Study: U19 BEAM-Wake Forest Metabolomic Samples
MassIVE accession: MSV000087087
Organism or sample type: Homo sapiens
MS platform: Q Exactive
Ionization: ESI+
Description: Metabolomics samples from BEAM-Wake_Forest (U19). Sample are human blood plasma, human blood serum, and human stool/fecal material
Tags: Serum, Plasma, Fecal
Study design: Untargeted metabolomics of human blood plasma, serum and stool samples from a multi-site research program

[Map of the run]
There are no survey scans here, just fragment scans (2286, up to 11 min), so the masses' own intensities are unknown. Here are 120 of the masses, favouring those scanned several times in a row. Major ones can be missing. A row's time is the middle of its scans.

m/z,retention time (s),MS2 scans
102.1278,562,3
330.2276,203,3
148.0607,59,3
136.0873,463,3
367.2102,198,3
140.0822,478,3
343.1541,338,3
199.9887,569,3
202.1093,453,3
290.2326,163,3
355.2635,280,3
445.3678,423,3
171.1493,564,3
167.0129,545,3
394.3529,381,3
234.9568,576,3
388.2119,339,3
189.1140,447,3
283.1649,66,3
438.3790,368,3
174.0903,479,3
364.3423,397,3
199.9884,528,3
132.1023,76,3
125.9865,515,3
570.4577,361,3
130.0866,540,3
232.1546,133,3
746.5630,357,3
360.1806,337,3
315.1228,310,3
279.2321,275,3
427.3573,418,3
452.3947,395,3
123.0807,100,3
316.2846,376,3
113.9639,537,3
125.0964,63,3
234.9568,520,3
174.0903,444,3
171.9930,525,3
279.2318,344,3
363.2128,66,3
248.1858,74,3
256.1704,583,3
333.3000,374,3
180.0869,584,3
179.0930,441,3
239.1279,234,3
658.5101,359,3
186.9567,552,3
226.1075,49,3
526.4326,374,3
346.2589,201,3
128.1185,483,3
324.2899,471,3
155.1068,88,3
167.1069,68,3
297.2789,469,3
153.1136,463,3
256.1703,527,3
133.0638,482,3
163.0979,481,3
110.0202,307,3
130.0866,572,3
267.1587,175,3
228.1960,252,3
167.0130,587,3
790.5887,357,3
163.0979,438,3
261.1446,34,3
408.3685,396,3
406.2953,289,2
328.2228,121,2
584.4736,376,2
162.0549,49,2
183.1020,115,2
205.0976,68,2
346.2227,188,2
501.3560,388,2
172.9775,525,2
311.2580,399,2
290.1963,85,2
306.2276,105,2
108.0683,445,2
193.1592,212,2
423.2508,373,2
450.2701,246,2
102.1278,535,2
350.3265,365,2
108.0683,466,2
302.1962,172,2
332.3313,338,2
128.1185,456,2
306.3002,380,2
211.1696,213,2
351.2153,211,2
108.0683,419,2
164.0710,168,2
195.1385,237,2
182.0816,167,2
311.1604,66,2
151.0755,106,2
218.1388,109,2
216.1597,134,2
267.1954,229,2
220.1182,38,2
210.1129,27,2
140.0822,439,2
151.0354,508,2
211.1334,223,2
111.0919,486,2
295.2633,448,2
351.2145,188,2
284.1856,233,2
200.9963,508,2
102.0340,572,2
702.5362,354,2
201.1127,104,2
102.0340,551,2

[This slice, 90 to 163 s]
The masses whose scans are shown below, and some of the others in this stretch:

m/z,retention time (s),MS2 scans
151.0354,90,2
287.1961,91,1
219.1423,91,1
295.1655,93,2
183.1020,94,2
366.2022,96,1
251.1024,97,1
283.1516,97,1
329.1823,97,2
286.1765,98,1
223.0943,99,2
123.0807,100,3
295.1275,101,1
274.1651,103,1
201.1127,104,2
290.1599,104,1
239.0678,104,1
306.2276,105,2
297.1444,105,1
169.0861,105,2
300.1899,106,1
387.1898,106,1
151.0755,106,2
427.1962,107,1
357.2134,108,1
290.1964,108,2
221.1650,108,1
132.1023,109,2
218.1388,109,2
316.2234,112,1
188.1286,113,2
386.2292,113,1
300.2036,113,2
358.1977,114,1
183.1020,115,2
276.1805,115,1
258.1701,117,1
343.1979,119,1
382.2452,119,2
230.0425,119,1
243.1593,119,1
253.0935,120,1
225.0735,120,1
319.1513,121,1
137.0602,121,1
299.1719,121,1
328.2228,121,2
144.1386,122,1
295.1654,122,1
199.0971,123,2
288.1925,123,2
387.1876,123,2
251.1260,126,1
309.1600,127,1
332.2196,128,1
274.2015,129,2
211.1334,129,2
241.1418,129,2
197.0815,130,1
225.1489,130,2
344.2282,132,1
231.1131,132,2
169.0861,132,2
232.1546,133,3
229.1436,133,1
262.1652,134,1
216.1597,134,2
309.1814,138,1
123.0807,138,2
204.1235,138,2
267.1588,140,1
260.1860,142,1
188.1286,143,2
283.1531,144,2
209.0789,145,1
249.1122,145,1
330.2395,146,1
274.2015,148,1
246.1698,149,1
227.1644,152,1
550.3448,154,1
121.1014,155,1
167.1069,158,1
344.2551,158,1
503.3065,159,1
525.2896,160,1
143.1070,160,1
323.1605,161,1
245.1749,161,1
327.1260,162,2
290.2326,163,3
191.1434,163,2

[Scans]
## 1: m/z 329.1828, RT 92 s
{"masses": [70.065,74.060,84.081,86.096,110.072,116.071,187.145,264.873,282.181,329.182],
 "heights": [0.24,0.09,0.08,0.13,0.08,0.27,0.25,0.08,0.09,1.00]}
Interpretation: Ion C14H25N4O5+, likely [M+H]+ of C14H24N4O5; structure open. This scan alone may not settle the call. Confidence 0.73.
Peak assignments: 329.182 precursor; 187.145 C9H19N2O2+; 116.071 C5H10NO2+; 110.072 C5H8N3+; 86.096 C5H12N+; 84.081 C5H10N+; 74.060 C3H8NO+; 70.065 C4H8N+

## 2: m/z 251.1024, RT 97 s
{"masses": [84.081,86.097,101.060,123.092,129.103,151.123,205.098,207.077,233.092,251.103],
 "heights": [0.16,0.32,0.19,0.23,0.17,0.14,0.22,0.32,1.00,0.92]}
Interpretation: Best ion formula, uncertain: C12H15N2O4+. Confidence 0.88.
Peak assignments: 251.103 precursor; 233.092 C12H13N2O3+ (H2O lost); 207.077 C10H11N2O3+ (C2H4O lost); 205.098 C11H13N2O2+ (CH2O2 lost); 151.123 C9H15N2+ (C3O4 lost); 123.092 C7H11N2+; 101.060 C5H9O2+; 84.081 C5H10N+

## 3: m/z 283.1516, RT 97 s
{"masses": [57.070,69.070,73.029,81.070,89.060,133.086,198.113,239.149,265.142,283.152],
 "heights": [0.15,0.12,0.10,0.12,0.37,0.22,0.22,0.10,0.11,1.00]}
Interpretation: Mass differences fit H2O to 265.142. By mass alone: 133.086 C6H13O3+, 89.060 C4H9O2+, 81.070 C6H9+, 73.029 C3H5O2+, 69.070 C5H9+, 57.070 C4H9+. Formula: undetermined. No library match.

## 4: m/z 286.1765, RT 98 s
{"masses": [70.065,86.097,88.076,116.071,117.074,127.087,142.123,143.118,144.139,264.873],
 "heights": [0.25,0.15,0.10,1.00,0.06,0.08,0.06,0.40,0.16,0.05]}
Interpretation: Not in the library, but it fragments like H-Ile-Pro-OH (CCC(C)C(N)C(=O)N1CCCC1C(=O)O) offset by +57.0215 = +C2H3NO. Ion C13H24N3O4+, neutral C13H23N3O4. Treat the relationship as a lead only.
Peak assignments: 143.118 C7H15N2O+; 127.087 C6H11N2O+; 116.071 C5H10NO2+; 86.097 C5H12N+; 70.065 C4H8N+

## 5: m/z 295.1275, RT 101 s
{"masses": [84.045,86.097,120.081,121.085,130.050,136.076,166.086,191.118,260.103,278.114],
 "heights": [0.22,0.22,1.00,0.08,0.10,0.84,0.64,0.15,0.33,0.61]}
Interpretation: Tentatively Glutamylphenylalanine, NC(CCC(=O)NC(Cc1ccccc1)C(=O)O)C(=O)O or a related isomer (C14H18N2O5, [M+H]+). Confidence 0.57.
Peak assignments: 191.118 C11H15N2O+; 166.086 C9H12NO2+; 136.076 C8H10NO+; 130.050 C5H8NO3+; 120.081 C8H10N+; 86.097 C5H12N+; 84.045 C4H6NO+
Possible structures for C14H18N2O5 [M+H]+ (probability): Glutamylphenylalanine, NC(CCC(=O)NC(Cc1ccccc1)C(=O)O)C(=O)O (0.18); something else (0.82)

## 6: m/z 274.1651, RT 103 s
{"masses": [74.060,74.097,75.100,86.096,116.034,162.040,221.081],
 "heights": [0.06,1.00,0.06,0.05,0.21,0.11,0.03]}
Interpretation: The ion is C13H24NO5+. Confidence 0.94. Likely class: Carboxylic acids and derivatives.
Peak assignments: 162.040 C5H8NO5+; 116.034 C4H6NO3+; 86.096 C5H12N+; 74.097 C4H12N+; 74.060 C3H8NO+

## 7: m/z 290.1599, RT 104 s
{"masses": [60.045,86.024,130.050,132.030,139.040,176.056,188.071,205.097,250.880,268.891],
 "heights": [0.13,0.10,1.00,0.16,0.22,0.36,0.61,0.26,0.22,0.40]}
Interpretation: The ion is C13H24NO6+. Confidence 0.95. Likely class: Carboxylic acids and derivatives.
Peak assignments: 188.071 C11H10NO2+; 176.056 C6H10NO5+; 139.040 C7H7O3+; 132.030 C4H6NO4+; 130.050 C5H8NO3+; 86.024 C3H4NO2+; 60.045 C2H6NO+

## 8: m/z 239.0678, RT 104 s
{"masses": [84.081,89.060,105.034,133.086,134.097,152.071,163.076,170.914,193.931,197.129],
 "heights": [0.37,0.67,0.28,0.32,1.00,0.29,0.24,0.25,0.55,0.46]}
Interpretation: By mass alone: 152.071 C8H10NO2+, 134.097 C9H12N+, 133.086 C6H13O3+, 89.060 C4H9O2+, 84.081 C5H10N+. Formula: undetermined. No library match.

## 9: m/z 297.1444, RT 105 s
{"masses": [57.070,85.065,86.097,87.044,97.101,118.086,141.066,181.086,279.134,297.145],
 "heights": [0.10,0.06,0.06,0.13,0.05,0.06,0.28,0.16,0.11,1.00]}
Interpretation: Best ion formula, uncertain: C14H21N2O5+. Confidence 0.81.
Peak assignments: 297.145 precursor; 279.134 C14H19N2O4+ (H2O lost); 181.086 C10H13O3+; 141.066 C6H9N2O2+; 118.086 C5H12NO2+; 97.101 C7H13+; 87.044 C4H7O2+; 86.097 C5H12N+; 85.065 C5H9O+; 57.070 C4H9+

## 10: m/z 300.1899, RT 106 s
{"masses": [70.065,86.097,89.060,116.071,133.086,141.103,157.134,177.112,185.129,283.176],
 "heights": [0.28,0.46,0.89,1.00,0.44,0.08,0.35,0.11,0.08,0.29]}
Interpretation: By mass alone: 157.134 C8H17N2O+, 133.086 C6H13O3+, 116.071 C5H10NO2+, 89.060 C4H9O2+, 86.097 C5H12N+, 70.065 C4H8N+. Formula: undetermined. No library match.

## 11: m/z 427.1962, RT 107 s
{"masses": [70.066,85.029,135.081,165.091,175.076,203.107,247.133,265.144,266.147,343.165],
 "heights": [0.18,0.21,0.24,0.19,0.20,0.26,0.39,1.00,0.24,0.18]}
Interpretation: Mass differences fit C6H10O5 to 265.144, C6H12O6 to 247.133. By mass alone: 135.081 C9H11O+, 85.029 C4H5O2+, 70.066 C4H8N+. Formula: undetermined. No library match.

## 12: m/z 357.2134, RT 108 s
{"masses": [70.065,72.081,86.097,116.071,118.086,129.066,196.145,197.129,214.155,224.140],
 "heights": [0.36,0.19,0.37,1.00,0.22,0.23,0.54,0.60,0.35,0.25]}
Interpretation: Ion C16H29N4O5+, likely [M+H]+ of C16H28N4O5; structure open. Confidence 0.96.
Peak assignments: 224.140 C11H18N3O2+; 214.155 C10H20N3O2+; 197.129 C10H17N2O2+; 196.145 C10H18N3O+; 129.066 C5H9N2O2+; 118.086 C5H12NO2+; 116.071 C5H10NO2+; 86.097 C5H12N+; 72.081 C4H10N+; 70.065 C4H8N+
Possible structures for C16H28N4O5 [M+H]+ (probability): Gln-Leu-Pro, CC(C)CC(NC(=O)C(N)CCC(N)=O)C(=O)N1CCCC1C(=O)O (0.46); Gln-Ile-Pro, CCC(C)C(NC(=O)C(N)CCC(N)=O)C(=O)N1CCCC1C(=O)O (0.12); something else (0.42)

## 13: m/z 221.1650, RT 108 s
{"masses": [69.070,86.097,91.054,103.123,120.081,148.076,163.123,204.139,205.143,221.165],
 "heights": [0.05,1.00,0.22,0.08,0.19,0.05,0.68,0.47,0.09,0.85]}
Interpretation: Ion C13H21N2O+, likely [M+H]+ of C13H20N2O; structure open. Confidence 0.94.
Peak assignments: 221.165 precursor; 204.139 C13H18NO+ (NH3 lost); 163.123 C10H15N2+ (C3H6O lost); 148.076 C9H10NO+ (C4H11N lost); 120.081 C8H10N+; 103.123 C5H15N2+; 91.054 C7H7+; 86.097 C5H12N+; 69.070 C5H9+
Possible structures for C13H20N2O [M+H]+ (probability): N-(5-aminopentyl)-2-phenylacetamide, NCCCCCNC(=O)Cc1ccccc1 (in silico) (0.23); something else (0.77)

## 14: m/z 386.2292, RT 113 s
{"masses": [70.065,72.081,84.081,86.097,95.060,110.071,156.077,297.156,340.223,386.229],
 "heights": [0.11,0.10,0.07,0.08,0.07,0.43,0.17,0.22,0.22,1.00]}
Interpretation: Best ion formula, uncertain: C18H32N3O6+. Confidence 0.89. Likely class: Carboxylic acids and derivatives.
Peak assignments: 386.229 precursor; 340.223 C17H30N3O4+ (CH2O2 lost); 156.077 C6H10N3O2+; 110.071 C5H8N3+; 95.060 C5H7N2+; 86.097 C5H12N+; 84.081 C5H10N+; 72.081 C4H10N+; 70.065 C4H8N+

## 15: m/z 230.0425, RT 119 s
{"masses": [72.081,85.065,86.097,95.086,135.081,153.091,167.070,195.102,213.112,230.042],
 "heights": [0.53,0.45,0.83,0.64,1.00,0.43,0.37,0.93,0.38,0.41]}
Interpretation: Best ion formula, uncertain: C10H9NNaO4+. Another ion of the same compound would help confirm this. Much of the strong signal is not assigned to this ion.

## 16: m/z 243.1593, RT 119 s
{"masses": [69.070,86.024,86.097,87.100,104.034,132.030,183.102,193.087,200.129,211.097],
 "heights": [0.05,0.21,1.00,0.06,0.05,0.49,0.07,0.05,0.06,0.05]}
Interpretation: By mass alone: 86.097 C5H12N+, 69.070 C5H9+. Formula: undetermined. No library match.

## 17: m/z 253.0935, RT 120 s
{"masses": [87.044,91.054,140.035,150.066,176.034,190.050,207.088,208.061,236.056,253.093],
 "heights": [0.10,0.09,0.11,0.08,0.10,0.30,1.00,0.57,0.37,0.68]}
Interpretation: Ion C10H13N4O4+, likely [M+H]+ of C10H12N4O4; structure open.

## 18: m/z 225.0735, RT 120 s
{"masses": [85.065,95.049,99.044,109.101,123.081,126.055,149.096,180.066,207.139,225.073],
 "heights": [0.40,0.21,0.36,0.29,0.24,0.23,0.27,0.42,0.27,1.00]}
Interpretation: Best ion formula, uncertain: C9H14NaO5+. Confidence 0.64.
Peak assignments: 225.073 precursor; 123.081 C8H11O+; 99.044 C5H7O2+; 95.049 C6H7O+; 85.065 C5H9O+

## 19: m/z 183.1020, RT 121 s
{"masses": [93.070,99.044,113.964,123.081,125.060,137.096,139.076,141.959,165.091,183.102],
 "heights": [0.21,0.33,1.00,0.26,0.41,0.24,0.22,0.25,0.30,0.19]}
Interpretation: Ion C10H15O3+, likely [M+H]+ of C10H14O3; structure open. Confidence 0.80.
Peak assignments: 183.102 precursor; 165.091 C10H13O2+ (H2O lost); 139.076 C8H11O2+ (C2H4O lost); 137.096 C9H13O+ (CH2O2 lost); 125.060 C7H9O2+ (C3H6O lost); 123.081 C8H11O+ (C2H4O2 lost); 99.044 C5H7O2+ (C5H8O lost); 93.070 C7H9+ (C3H6O3 lost)

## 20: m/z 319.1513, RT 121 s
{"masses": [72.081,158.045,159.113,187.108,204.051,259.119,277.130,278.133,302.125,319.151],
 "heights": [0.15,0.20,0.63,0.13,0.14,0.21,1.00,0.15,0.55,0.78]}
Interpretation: Best ion formula, uncertain: C14H19N6O3+. This scan alone may not settle the call. Confidence 0.75.
Peak assignments: 319.151 precursor; 302.125 C14H16N5O3+ (NH3 lost); 277.130 C13H17N4O3+ (CH2N2 lost); 259.119 C13H15N4O2+ (CH4N2O lost); 187.108 C8H15N2O3+; 159.113 C7H15N2O2+; 72.081 C4H10N+

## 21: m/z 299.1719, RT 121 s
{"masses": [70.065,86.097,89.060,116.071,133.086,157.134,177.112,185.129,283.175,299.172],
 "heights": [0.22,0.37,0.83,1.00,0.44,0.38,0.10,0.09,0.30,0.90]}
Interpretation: Formula candidates: C13H23N4O4+ 0.73. Top candidate: [M+H]+ of C13H22N4O4. Under C13H23N4O4+: assigned ions: 185.129 C9H17N2O2+, 177.112 C8H17O4+, 157.134 C8H17N2O+, 133.086 C6H13O3+, 116.071 C5H10NO2+, 89.060 C4H9O2+, 86.097 C5H12N+, 70.065 C4H8N+. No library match.

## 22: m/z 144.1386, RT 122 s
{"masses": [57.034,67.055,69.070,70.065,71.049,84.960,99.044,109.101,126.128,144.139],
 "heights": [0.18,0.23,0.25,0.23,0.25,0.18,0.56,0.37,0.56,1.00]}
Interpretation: Ion C8H18NO+, likely [M+H]+ of C8H17NO; structure open. Confidence 0.80.
Peak assignments: 144.139 precursor; 126.128 C8H16N+ (H2O lost); 109.101 C8H13+ (H2O + NH3 lost); 71.049 C4H7O+ (C4H11N lost); 70.065 C4H8N+ (C4H10O lost); 69.070 C5H9+ (C3H9NO lost); 67.055 C5H7+; 57.034 C3H5O+ (C5H13N lost)

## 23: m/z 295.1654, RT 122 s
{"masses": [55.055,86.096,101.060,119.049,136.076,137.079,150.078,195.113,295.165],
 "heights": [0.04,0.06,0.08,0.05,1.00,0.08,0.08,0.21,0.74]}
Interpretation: Ion C15H23N2O4+, likely [M+H]+ of C15H22N2O4; structure open. Confidence 0.99.
Peak assignments: 295.165 precursor; 195.113 C10H15N2O2+; 136.076 C8H10NO+; 119.049 C8H7O+; 101.060 C5H9O2+; 86.096 C5H12N+; 55.055 C4H7+
Possible structures for C15H22N2O4 [M+H]+ (probability): H-Tyr-Ile-OH, CCC(C)C(NC(=O)C(N)Cc1ccc(O)cc1)C(=O)O (0.15); H-Tyr-Leu-OH, CC(C)CC(NC(=O)C(N)Cc1ccc(O)cc1)C(=O)O (0.09); something else (0.76)

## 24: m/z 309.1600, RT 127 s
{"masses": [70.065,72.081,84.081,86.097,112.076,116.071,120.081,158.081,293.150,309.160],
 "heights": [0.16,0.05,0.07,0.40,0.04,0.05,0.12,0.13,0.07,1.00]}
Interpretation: Best ion formula, uncertain: C19H21N2O2+. Confidence 0.61.
Peak assignments: 309.160 precursor; 120.081 C8H10N+; 116.071 C5H10NO2+; 112.076 C6H10NO+; 86.097 C5H12N+; 84.081 C5H10N+; 72.081 C4H10N+; 70.065 C4H8N+

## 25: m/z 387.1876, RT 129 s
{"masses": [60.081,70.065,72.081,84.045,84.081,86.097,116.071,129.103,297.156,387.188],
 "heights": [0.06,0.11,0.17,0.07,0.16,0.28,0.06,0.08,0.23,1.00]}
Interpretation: Best ion formula, uncertain: C16H27N4O7+. Confidence 0.81.
Peak assignments: 387.188 precursor; 297.156 C13H21N4O4+ (C3H6O3 lost); 129.103 C6H13N2O+; 116.071 C5H10NO2+; 86.097 C5H12N+; 84.081 C5H10N+; 84.045 C4H6NO+; 72.081 C4H10N+; 70.065 C4H8N+; 60.081 C3H10N+

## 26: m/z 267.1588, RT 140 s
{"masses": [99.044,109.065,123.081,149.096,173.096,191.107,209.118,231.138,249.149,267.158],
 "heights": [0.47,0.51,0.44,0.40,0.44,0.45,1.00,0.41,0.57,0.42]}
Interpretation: Mass differences fit H2O to 249.149, 2 H2O to 231.138. By mass alone: 149.096 C10H13O+, 123.081 C8H11O+, 109.065 C7H9O+, 99.044 C5H7O2+. Formula: undetermined. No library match.

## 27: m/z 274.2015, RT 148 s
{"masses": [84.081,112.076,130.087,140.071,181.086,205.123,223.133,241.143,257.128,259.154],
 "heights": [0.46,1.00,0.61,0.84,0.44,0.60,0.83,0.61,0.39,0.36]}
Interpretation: Best ion formula, uncertain: C14H28NO4+. This scan alone may not settle the call. Confidence 0.79.
Peak assignments: 140.071 C7H10NO2+; 130.087 C6H12NO2+; 112.076 C6H10NO+; 84.081 C5H10N+

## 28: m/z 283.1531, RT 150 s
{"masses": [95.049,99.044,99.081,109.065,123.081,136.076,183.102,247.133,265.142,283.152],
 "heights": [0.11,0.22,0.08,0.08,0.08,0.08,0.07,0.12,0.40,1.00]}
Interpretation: Mass differences fit H2O to 265.142, 2 H2O to 247.133. By mass alone: 136.076 C8H10NO+, 123.081 C8H11O+, 109.065 C7H9O+, 99.081 C6H11O+, 99.044 C5H7O2+, 95.049 C6H7O+. Formula: undetermined. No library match.

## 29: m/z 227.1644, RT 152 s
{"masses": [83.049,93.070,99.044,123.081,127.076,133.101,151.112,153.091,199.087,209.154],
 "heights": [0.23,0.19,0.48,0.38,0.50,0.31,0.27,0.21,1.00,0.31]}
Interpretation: Ion C13H23O3+, likely [M+H]+ of C13H22O3; structure open. Confidence 0.92.
Peak assignments: 209.154 C13H21O2+ (H2O lost); 153.091 C9H13O2+ (C4H10O lost); 151.112 C10H15O+ (C3H8O2 lost); 133.101 C10H13+; 127.076 C7H11O2+; 123.081 C8H11O+; 99.044 C5H7O2+; 93.070 C7H9+; 83.049 C5H7O+

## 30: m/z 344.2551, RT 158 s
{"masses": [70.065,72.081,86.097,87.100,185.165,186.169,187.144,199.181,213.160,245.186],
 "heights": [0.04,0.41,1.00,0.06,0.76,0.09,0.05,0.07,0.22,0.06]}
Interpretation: Ion C17H34N3O4+, likely [M+H]+ of C17H33N3O4; structure open. Confidence 0.98.
Peak assignments: 245.186 C12H25N2O3+ (C5H9NO lost); 213.160 C11H21N2O2+; 199.181 C11H23N2O+; 187.144 C9H19N2O2+; 185.165 C10H21N2O+; 86.097 C5H12N+; 72.081 C4H10N+; 70.065 C4H8N+
Possible structures for C17H33N3O4 [M+H]+ (probability): Val-Ile-Ile, CCC(C)C(NC(=O)C(NC(=O)C(N)C(C)C)C(C)CC)C(=O)O (0.06); Val-Ile-Leu, CCC(C)C(NC(=O)C(N)C(C)C)C(=O)NC(CC(C)C)C(=O)O (0.04); Val-Leu-Ile, CCC(C)C(NC(=O)C(CC(C)C)NC(=O)C(N)C(C)C)C(=O)O (0.03); something else (0.87)

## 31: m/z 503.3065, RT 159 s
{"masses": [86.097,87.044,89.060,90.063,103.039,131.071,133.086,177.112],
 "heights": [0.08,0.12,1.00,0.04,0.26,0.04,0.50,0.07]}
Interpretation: [M+H]+ of undecaethylene glycol (C22H46O12); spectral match. OCCOCCOCCOCCOCCOCCOCCOCCOCCOCCOCCO.
Peak assignments: 177.112 C8H17O4+ from *CCOCCOCCOCCO; 133.086 C6H13O3+ from *CCOCCOCCO; 131.071 C6H11O3+; 89.060 C4H9O2+ from *CCOCCO; 87.044 C4H7O2+

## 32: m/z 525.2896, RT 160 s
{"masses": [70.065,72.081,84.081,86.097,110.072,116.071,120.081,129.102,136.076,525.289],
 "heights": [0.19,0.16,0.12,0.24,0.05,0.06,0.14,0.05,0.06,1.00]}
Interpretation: Elutes with scan 31, and together they fit one molecule, C22H46O12, as [M+H]+ there and [M+Na]+ here. Without that clue: By mass alone: 136.076 C8H10NO+, 129.102 C6H13N2O+, 120.081 C8H10N+, 116.071 C5H10NO2+, 110.072 C5H8N3+, 86.097 C5H12N+, 84.081 C5H10N+, 72.081 C4H10N+, 70.065 C4H8N+. Formula candidates: C23H42N4NaO8+ 0.11. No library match.

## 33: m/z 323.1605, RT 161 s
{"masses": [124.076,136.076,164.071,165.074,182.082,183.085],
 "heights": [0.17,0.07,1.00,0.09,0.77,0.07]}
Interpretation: Best ion formula, uncertain: C16H23N2O5+. Confidence 0.51.
Peak assignments: 182.082 C9H12NO3+; 164.071 C9H10NO2+; 136.076 C8H10NO+; 124.076 C7H10NO+

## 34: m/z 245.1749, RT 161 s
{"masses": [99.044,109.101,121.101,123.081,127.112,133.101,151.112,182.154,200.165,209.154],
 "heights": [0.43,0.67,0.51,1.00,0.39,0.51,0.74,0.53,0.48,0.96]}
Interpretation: Mass differences fit 2 H2O to 209.154. By mass alone: 127.112 C8H15O+, 109.101 C8H13+, 99.044 C5H7O2+. Formula: undetermined. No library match.

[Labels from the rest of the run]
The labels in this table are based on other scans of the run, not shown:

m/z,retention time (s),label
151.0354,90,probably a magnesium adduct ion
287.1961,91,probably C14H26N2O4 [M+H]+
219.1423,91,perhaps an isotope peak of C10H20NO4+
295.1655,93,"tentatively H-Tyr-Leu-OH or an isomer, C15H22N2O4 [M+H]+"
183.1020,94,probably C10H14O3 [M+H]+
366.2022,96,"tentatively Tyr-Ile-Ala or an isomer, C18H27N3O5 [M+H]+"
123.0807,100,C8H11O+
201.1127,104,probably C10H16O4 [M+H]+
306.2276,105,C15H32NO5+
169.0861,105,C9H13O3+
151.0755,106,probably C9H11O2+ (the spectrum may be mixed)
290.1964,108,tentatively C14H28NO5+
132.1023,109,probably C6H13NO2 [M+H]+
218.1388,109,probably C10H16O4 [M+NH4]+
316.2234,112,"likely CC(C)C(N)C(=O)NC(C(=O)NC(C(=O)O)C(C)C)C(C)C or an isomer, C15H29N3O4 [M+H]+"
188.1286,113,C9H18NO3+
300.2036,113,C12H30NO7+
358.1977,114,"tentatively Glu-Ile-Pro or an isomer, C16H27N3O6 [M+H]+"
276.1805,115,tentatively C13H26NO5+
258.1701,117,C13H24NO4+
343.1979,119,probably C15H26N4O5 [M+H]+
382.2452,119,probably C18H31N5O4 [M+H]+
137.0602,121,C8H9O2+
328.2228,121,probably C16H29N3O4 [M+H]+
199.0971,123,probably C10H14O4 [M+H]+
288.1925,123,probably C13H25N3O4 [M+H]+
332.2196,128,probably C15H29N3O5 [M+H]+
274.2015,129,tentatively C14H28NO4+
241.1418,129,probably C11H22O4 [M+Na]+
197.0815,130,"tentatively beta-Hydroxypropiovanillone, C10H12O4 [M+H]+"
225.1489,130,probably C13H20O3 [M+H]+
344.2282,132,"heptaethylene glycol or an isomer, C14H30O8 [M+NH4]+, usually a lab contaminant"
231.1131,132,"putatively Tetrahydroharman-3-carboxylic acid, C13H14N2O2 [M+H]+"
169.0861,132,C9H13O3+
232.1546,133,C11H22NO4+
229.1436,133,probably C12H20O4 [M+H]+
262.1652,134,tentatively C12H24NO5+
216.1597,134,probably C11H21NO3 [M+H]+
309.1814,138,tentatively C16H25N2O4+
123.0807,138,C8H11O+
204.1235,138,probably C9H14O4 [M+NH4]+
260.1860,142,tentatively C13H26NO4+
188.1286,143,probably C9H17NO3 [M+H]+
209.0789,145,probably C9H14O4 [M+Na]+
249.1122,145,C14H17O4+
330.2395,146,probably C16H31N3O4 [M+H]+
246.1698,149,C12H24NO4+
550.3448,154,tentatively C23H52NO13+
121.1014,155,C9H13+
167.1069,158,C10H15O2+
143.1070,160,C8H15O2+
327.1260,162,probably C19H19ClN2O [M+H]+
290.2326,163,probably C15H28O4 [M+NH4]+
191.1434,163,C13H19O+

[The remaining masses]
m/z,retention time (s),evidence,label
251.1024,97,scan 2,tentatively C12H15N2O4+
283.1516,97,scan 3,no label
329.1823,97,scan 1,probably C14H24N4O5 [M+H]+
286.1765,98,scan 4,C13H24N3O4+
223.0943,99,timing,probably [M+Na]+ of the molecule that gives 201.1127 (C10H16O4)
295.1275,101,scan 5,"tentatively Glutamylphenylalanine or an isomer, C14H18N2O5 [M+H]+"
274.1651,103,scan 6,C13H24NO5+
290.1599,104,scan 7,C13H24NO6+
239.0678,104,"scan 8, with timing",probably [M+K]+ of the molecule that gives 201.1127 (C10H16O4)
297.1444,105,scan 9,tentatively C14H21N2O5+
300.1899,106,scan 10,no label
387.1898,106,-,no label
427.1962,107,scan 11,no label
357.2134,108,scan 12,probably C16H28N4O5 [M+H]+
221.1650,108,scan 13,probably C13H20N2O [M+H]+
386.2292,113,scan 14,tentatively C18H32N3O6+
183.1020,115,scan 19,probably C10H14O3 [M+H]+
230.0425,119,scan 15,tentatively C10H9NNaO4+ (the spectrum may be mixed)
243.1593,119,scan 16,no label
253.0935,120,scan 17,probably C10H12N4O4 [M+H]+
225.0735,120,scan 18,tentatively C9H14NaO5+
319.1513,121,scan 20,tentatively C14H19N6O3+
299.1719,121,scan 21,no label
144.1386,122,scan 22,probably C8H17NO [M+H]+
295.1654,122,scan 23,probably C15H22N2O4 [M+H]+
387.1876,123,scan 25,tentatively C16H27N4O7+
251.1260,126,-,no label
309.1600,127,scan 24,tentatively C19H21N2O2+
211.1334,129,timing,probably [M+H-H2O]+ of the molecule that gives 229.1436 (C12H20O4)
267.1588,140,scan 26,no label
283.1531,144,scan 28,no label
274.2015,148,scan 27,tentatively C14H28NO4+
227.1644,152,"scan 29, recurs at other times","probably C13H22O3 [M+H]+ (perhaps background, or a peak's tail)"
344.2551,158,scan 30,probably C17H33N3O4 [M+H]+
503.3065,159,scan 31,"putatively undecaethylene glycol, C22H46O12 [M+H]+, usually a lab contaminant"
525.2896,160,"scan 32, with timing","probably [M+Na]+ of the molecule that gives 503.3065 (putatively undecaethylene glycol), usually a lab contaminant"
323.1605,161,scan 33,tentatively C16H23N2O5+
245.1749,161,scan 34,no label

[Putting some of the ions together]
- At 104 s, 3 masses probably come from one molecule, C10H16O4: 201.1127 [M+H]+, 223.0943 [M+Na]+ and 239.0678 [M+K]+.
- At 133 s, 2 masses probably come from one molecule, C12H20O4: 229.1436 [M+H]+ and 211.1334 [M+H-H2O]+.
- At 159 s, 2 masses probably come from one molecule, putatively undecaethylene glycol (C22H46O12), usually a lab contaminant: 503.3065 [M+H]+ and 525.2896 [M+Na]+.